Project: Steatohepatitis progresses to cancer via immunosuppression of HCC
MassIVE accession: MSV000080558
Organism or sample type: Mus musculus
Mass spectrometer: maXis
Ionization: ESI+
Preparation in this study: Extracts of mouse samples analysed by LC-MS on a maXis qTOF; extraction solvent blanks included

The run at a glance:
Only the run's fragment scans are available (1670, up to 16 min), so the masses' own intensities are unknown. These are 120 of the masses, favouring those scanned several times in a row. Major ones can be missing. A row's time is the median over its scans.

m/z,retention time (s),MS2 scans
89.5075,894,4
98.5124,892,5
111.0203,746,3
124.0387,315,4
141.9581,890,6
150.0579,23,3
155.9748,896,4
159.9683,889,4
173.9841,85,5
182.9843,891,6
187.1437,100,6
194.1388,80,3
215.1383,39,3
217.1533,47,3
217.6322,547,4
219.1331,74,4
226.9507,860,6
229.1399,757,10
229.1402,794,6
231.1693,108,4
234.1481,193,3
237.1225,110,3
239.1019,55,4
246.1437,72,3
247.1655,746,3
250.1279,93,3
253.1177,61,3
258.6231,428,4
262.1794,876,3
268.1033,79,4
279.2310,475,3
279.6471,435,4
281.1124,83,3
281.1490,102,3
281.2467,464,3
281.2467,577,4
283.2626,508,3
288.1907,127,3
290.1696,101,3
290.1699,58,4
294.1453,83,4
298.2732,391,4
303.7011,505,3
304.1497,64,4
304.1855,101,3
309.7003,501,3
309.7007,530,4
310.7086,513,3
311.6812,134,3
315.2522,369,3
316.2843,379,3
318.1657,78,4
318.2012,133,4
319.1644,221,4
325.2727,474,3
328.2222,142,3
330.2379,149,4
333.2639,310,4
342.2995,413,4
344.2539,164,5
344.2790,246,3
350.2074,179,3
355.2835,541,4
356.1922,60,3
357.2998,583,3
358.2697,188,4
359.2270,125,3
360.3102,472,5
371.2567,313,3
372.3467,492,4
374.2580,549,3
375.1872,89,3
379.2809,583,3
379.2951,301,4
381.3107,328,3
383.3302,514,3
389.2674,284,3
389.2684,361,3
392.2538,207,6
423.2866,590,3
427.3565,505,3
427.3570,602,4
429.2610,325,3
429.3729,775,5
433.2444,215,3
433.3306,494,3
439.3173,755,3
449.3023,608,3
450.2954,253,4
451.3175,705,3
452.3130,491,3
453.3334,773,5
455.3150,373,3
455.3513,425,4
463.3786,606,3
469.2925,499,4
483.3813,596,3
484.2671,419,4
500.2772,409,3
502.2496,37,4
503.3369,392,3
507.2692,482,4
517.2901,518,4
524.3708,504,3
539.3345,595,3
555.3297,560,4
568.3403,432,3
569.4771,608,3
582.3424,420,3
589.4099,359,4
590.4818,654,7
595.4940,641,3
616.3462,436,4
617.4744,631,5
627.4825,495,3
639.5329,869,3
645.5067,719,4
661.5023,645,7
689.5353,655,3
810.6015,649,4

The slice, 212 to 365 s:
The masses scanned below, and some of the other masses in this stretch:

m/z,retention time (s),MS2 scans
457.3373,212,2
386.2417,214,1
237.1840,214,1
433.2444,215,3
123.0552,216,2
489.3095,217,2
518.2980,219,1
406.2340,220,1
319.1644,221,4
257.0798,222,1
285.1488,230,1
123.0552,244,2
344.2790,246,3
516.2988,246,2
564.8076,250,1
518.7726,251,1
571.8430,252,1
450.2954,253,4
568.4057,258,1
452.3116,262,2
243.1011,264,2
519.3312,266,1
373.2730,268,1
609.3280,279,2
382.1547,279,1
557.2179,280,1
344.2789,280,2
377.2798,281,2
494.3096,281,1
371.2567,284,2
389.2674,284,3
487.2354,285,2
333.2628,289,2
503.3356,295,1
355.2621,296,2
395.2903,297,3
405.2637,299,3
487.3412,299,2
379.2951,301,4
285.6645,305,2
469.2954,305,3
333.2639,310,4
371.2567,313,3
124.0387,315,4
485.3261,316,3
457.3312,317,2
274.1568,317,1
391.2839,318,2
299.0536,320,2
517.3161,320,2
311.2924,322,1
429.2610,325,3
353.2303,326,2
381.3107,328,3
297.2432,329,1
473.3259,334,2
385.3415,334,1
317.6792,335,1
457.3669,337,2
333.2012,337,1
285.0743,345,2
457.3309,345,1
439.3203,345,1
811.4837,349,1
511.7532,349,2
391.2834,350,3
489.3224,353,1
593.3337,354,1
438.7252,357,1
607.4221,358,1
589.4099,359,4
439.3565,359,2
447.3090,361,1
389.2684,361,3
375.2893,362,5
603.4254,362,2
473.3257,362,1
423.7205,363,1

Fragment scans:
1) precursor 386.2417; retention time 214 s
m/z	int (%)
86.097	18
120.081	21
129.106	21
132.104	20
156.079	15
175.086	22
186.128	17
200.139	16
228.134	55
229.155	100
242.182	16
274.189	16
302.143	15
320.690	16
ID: Fragments with one fitting formula: 120.081 C8H10N+, 86.097 C5H12N+. Possible markers: 120.081 (phenylalanine immonium), 86.097 (leucine or isoleucine immonium).

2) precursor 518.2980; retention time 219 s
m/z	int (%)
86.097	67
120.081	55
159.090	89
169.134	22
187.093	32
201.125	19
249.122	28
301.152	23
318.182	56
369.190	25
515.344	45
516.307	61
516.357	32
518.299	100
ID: Fragments with one fitting formula: 120.081 C8H10N+, 86.097 C5H12N+. Possible markers: 120.081 (phenylalanine immonium), 86.097 (leucine or isoleucine immonium).

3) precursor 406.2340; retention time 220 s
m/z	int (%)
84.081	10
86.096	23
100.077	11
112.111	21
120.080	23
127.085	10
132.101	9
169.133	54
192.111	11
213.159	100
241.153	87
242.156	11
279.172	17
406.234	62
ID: Tentative composition C21H32N3O5+.
Peak assignments:
  406.234 precursor
  241.153 C12H21N2O3+
  213.159 C11H21N2O2+
  169.133 C9H17N2O+
  132.101 C6H14NO2+
  120.080 C8H10N+
  112.111 C7H14N+
  100.077 C5H10NO+
  86.096 C5H12N+
  84.081 C5H10N+

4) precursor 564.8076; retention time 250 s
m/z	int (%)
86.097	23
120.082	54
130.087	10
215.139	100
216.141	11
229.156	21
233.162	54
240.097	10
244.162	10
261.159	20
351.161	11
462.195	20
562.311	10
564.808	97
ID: Fragments with one fitting formula: 130.087 C6H12NO2+, 86.097 C5H12N+. Possible markers: 86.097 (leucine or isoleucine immonium).

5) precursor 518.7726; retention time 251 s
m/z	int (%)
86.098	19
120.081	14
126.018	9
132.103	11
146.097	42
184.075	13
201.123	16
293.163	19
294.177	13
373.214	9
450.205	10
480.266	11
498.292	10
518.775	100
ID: Fragments with one fitting formula: 146.097 C10H12N+, 126.018 C5H4NO3+, 120.081 C8H10N+. Possible markers: 120.081 (phenylalanine immonium).

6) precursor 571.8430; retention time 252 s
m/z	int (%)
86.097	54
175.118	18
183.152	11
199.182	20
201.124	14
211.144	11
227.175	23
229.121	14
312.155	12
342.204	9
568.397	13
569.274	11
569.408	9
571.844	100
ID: Fragments with one fitting formula: 86.097 C5H12N+. Possible markers: 86.097 (leucine or isoleucine immonium).

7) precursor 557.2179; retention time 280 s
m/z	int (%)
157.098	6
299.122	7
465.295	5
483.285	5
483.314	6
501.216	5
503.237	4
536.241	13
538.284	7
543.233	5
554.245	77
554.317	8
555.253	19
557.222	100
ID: Tentative composition C24H38NaO13+. This ion alone may not settle the call.

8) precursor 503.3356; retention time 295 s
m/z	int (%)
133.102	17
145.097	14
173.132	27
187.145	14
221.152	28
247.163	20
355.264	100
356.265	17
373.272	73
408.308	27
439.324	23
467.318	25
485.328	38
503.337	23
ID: The ion is C30H47O6+.
Peak assignments:
  503.337 precursor
  485.328 C30H45O5+
  467.318 C30H43O4+
  373.272 C24H37O3+
  355.264 C24H35O2+
  173.132 C13H17+

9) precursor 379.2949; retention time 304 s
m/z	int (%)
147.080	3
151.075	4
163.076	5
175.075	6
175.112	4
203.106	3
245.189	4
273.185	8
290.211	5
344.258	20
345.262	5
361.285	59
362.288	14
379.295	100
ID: Ion C22H39N2O3+, likely [M+H]+ of C22H38N2O3; structure open.
Peak assignments:
  379.295 precursor
  361.285 C22H37N2O2+
  344.258 C22H34NO2+
  290.211 C18H28NO2+
  245.189 C17H25O+
  203.106 C13H15O2+
  175.112 C12H15O+
  175.075 C11H11O2+
  163.076 C10H11O2+
  151.075 C9H11O2+
  147.080 C10H11O+

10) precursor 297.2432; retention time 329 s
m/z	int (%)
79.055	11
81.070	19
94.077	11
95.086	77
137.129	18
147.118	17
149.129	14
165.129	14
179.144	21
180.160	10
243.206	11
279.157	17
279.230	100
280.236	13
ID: The ion is C18H33O3+.
Peak assignments:
  279.230 C18H31O2+
  95.086 C7H11+
  81.070 C6H9+
  79.055 C6H7+

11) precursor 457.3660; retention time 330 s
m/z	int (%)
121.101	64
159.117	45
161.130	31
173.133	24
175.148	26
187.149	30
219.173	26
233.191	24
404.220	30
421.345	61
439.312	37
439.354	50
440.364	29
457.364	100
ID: The ion is C30H49O3+.
Peak assignments:
  457.364 precursor
  440.364 C30H48O2+•
  439.354 C30H47O2+
  421.345 C30H45O+
  233.191 C16H25O+
  219.173 C15H23O+
  187.149 C14H19+
  175.148 C13H19+
  173.133 C13H17+
  159.117 C12H15+
  121.101 C9H13+

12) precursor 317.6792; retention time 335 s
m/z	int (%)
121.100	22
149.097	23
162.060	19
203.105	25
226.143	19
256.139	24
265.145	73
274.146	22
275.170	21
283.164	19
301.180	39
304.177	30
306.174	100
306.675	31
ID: Unassigned.

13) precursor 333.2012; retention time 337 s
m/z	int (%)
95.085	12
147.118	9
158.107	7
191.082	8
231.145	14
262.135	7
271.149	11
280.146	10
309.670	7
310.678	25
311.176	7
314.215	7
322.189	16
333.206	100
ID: Fragments with one fitting formula: 95.085 C7H11+.

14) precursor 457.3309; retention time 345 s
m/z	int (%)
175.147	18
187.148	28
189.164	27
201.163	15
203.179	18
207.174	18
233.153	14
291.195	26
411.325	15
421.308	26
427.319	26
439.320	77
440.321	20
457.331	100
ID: The ion is C29H45O4+.
Peak assignments:
  457.331 precursor
  439.320 C29H43O3+
  427.319 C28H43O3+
  421.308 C29H41O2+
  411.325 C28H43O2+
  291.195 C18H27O3+
  233.153 C15H21O2+
  207.174 C14H23O+
  203.179 C15H23+
  201.163 C15H21+
  189.164 C14H21+
  187.148 C14H19+
  175.147 C13H19+

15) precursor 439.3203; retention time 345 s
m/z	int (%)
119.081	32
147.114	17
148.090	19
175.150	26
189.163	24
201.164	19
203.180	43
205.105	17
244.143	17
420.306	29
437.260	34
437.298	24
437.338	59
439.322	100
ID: Tentative composition C29H43O3+.

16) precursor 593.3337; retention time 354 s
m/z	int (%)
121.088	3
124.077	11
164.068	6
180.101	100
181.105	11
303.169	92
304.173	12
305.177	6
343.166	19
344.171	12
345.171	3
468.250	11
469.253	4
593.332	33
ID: Tentatively Urobilinogen, CCC1=C(C)C(Cc2[nH]c(Cc3[nH]c(CC4NC(=O)C(C)=C4CC)c(C)c3CCC(=O)O)c(CCC(=O)O)c2C)NC1=O (C33H44N4O6, [M+H]+). Likely class: Tetrapyrroles and derivatives.
Ranked candidates for C33H44N4O6 [M+H]+:
  Urobilinogen, CCC1=C(C)C(Cc2[nH]c(Cc3[nH]c(CC4NC(=O)C(C)=C4CC)c(C)c3CCC(=O)O)c(CCC(=O)O)c2C)NC1=O, p=0.68
  CCC1=C(C)C(Cc2[nH]c(Cc3[nH]c(CC4NC(=O)C(CC)=C4C)c(C)c3CCC(=O)O)c(CCC(=O)O)c2C)NC1=O, p=0.06
  none of these, p=0.26
Peak assignments:
  593.332 precursor
  343.166 C19H23N2O4+
  303.169 C17H23N2O3+
  180.101 C10H14NO2+

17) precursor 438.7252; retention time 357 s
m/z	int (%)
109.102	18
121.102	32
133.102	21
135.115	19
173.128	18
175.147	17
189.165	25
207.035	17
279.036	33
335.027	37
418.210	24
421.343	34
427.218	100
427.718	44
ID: Fragments with one fitting formula: 133.102 C10H13+, 121.102 C9H13+, 109.102 C8H13+.

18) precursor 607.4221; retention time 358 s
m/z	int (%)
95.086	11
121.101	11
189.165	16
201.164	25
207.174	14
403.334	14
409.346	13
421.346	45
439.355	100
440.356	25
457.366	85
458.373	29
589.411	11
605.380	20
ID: Ion C35H59O8+, likely [M+H]+ of C35H58O8; structure open. Likely class: Prenol lipids.
Peak assignments:
  589.411 C35H57O7+
  458.373 C30H50O3+•
  457.366 C30H49O3+
  439.355 C30H47O2+
  409.346 C29H45O+
  207.174 C14H23O+
  201.164 C15H21+
  189.165 C14H21+
  121.101 C9H13+
  95.086 C7H11+

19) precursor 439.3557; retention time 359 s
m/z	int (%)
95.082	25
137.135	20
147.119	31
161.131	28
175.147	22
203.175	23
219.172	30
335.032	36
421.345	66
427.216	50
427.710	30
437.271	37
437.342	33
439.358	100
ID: The ion is C30H47O2+. Much of the strong signal is not assigned to this ion.

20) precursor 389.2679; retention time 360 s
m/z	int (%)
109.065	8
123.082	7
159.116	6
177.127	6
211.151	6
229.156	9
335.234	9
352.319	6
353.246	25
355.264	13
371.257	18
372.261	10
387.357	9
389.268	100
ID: Ion C24H37O4+, likely [M+H]+ of C24H36O4; structure open.

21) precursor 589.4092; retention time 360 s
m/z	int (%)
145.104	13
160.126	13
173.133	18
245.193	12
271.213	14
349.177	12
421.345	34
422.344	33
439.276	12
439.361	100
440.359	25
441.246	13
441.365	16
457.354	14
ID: Appears at about the same time as scan 18, and the two masses fit one molecule, C35H58O8, as [M+H]+ there and [M+H-H2O]+ here. That would make the ion C35H57O7+.

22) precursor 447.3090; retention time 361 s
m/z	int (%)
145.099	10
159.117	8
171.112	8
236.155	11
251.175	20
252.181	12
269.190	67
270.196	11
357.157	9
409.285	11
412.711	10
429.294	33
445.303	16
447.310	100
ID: Tentative composition C27H43O5+.

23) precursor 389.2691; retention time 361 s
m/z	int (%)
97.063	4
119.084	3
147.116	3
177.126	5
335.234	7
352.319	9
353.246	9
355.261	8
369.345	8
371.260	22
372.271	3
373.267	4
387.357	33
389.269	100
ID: Ion C24H37O4+, likely [M+H]+ of C24H36O4; structure open.

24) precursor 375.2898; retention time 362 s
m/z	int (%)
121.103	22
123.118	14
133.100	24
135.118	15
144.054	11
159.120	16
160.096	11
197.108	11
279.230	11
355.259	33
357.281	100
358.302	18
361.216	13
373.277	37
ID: The ion is C24H39O3+. A better scan would help confirm this.

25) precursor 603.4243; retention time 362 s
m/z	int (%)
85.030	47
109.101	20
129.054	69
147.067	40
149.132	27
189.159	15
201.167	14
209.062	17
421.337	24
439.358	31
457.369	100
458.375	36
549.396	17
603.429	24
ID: Tentative composition C36H59O7+.
Ranked candidates for C36H58O7 [M+H]+:
  CC1OC(OC2CCC3(C)C(CCC4(C)C3CCC3C5C6OC(=O)C5(CCC6(C)C)CCC34C)C2(C)C)C(O)C(O)C1O, p=0.21
  C=C(C)C1CCC2(C(=O)O)CCC3(C)C(CCC4C5(C)CCC(OC6OC(C)C(O)C(O)C6O)C(C)(C)C5CCC43C)C12, p=0.08
  CC1(C(=O)O)CCC2(C)CCC3(C)C(=CCC4C5(C)CCC(OC6CC(O)C(O)C(CO)O6)C(C)(C)C5CCC43C)C2C1, p=0.05
  C=C(C)C1CCC2(C(=O)OC3OC(C)C(O)C(O)C3O)CCC3(C)C(CCC4C5(C)CCC(O)C(C)(C)C5CCC43C)C12, p=0.05
  CC1OC(OC2CCC3(C)C(CCC4(C)C3CC=C3C5CC(C)(C)CCC5(C(=O)O)CCC34C)C2(C)C)C(O)C(O)C1O, p=0.03
  none of these, p=0.58
Peak assignments:
  603.429 precursor
  549.396 C36H53O4+
  457.369 C30H49O3+
  439.358 C30H47O2+
  149.132 C11H17+
  129.054 C6H9O3+
  109.101 C8H13+

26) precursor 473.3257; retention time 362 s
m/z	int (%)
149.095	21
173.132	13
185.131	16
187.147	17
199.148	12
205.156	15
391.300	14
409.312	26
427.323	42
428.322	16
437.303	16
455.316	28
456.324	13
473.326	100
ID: The ion is C29H45O5+. A better scan would help confirm this.

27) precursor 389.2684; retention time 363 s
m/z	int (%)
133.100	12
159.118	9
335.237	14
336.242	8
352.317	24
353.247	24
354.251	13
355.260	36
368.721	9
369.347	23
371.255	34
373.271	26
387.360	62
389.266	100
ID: The ion is C24H37O4+.

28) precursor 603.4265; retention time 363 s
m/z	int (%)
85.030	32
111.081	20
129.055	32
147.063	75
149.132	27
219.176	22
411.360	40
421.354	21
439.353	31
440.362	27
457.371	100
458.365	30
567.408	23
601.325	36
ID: Tentative composition C36H59O7+. A better scan would help confirm this.

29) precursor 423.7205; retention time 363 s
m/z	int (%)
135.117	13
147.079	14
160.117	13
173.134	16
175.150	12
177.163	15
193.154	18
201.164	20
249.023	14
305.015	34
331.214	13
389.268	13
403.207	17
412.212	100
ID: Fragments with one fitting formula: 135.117 C10H15+.

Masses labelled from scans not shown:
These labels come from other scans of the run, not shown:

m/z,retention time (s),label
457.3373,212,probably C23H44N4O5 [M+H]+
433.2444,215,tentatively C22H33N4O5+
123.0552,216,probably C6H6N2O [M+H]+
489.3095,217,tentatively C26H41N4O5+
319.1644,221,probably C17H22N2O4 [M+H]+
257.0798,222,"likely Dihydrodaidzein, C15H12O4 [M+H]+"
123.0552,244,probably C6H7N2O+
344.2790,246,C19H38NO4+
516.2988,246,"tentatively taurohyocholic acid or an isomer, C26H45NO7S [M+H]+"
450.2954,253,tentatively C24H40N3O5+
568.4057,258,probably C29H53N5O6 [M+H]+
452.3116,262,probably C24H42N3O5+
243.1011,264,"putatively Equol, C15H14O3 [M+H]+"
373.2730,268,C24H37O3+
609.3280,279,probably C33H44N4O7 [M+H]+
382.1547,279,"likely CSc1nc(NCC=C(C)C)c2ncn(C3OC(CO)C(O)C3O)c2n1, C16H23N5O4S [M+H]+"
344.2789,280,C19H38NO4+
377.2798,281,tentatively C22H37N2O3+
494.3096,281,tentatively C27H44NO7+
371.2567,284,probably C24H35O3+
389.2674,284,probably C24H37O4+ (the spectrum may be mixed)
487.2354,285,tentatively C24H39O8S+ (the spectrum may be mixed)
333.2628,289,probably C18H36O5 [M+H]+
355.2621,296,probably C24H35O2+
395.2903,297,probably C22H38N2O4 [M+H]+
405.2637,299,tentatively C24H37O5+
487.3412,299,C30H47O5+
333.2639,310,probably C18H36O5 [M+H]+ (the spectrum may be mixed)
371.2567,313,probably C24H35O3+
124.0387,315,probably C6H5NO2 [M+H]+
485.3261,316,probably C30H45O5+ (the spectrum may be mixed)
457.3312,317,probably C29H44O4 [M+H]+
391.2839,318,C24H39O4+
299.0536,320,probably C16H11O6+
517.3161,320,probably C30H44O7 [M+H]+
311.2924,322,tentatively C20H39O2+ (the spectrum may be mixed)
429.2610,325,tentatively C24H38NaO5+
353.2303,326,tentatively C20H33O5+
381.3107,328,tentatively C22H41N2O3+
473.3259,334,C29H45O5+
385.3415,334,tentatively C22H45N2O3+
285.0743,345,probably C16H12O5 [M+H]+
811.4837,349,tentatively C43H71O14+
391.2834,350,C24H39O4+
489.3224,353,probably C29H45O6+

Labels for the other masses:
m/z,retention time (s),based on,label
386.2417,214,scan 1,unknown
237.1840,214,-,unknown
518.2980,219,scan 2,unknown
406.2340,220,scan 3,tentatively C21H32N3O5+
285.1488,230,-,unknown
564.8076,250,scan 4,unknown
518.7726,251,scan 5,unknown
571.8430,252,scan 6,unknown
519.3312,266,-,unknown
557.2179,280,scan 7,tentatively C24H38NaO13+
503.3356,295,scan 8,C30H47O6+
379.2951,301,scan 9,probably C22H38N2O3 [M+H]+
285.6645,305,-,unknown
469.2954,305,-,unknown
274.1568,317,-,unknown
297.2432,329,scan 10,C18H33O3+
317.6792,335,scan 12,unknown
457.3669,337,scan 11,C30H49O3+
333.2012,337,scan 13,unknown
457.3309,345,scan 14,C29H45O4+
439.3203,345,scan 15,tentatively C29H43O3+
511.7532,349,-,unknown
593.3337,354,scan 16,"tentatively Urobilinogen, C33H44N4O6 [M+H]+"
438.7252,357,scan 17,unknown
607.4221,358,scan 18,probably C35H58O8 [M+H]+
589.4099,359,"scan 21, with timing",probably [M+H-H2O]+ of the molecule that gives 607.4221 (C35H58O8)
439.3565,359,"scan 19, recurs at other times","probably C30H47O2+ (the spectrum may be mixed) (perhaps background, or a peak's tail)"
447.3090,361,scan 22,tentatively C27H43O5+
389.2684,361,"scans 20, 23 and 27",probably C24H36O4 [M+H]+
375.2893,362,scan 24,probably C24H39O3+
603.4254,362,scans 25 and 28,tentatively C36H59O7+
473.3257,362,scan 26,probably C29H45O5+
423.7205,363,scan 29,unknown

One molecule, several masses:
- At 358 s, 2 masses probably come from one molecule, C35H58O8: 607.4221 [M+H]+ and 589.4099 [M+H-H2O]+.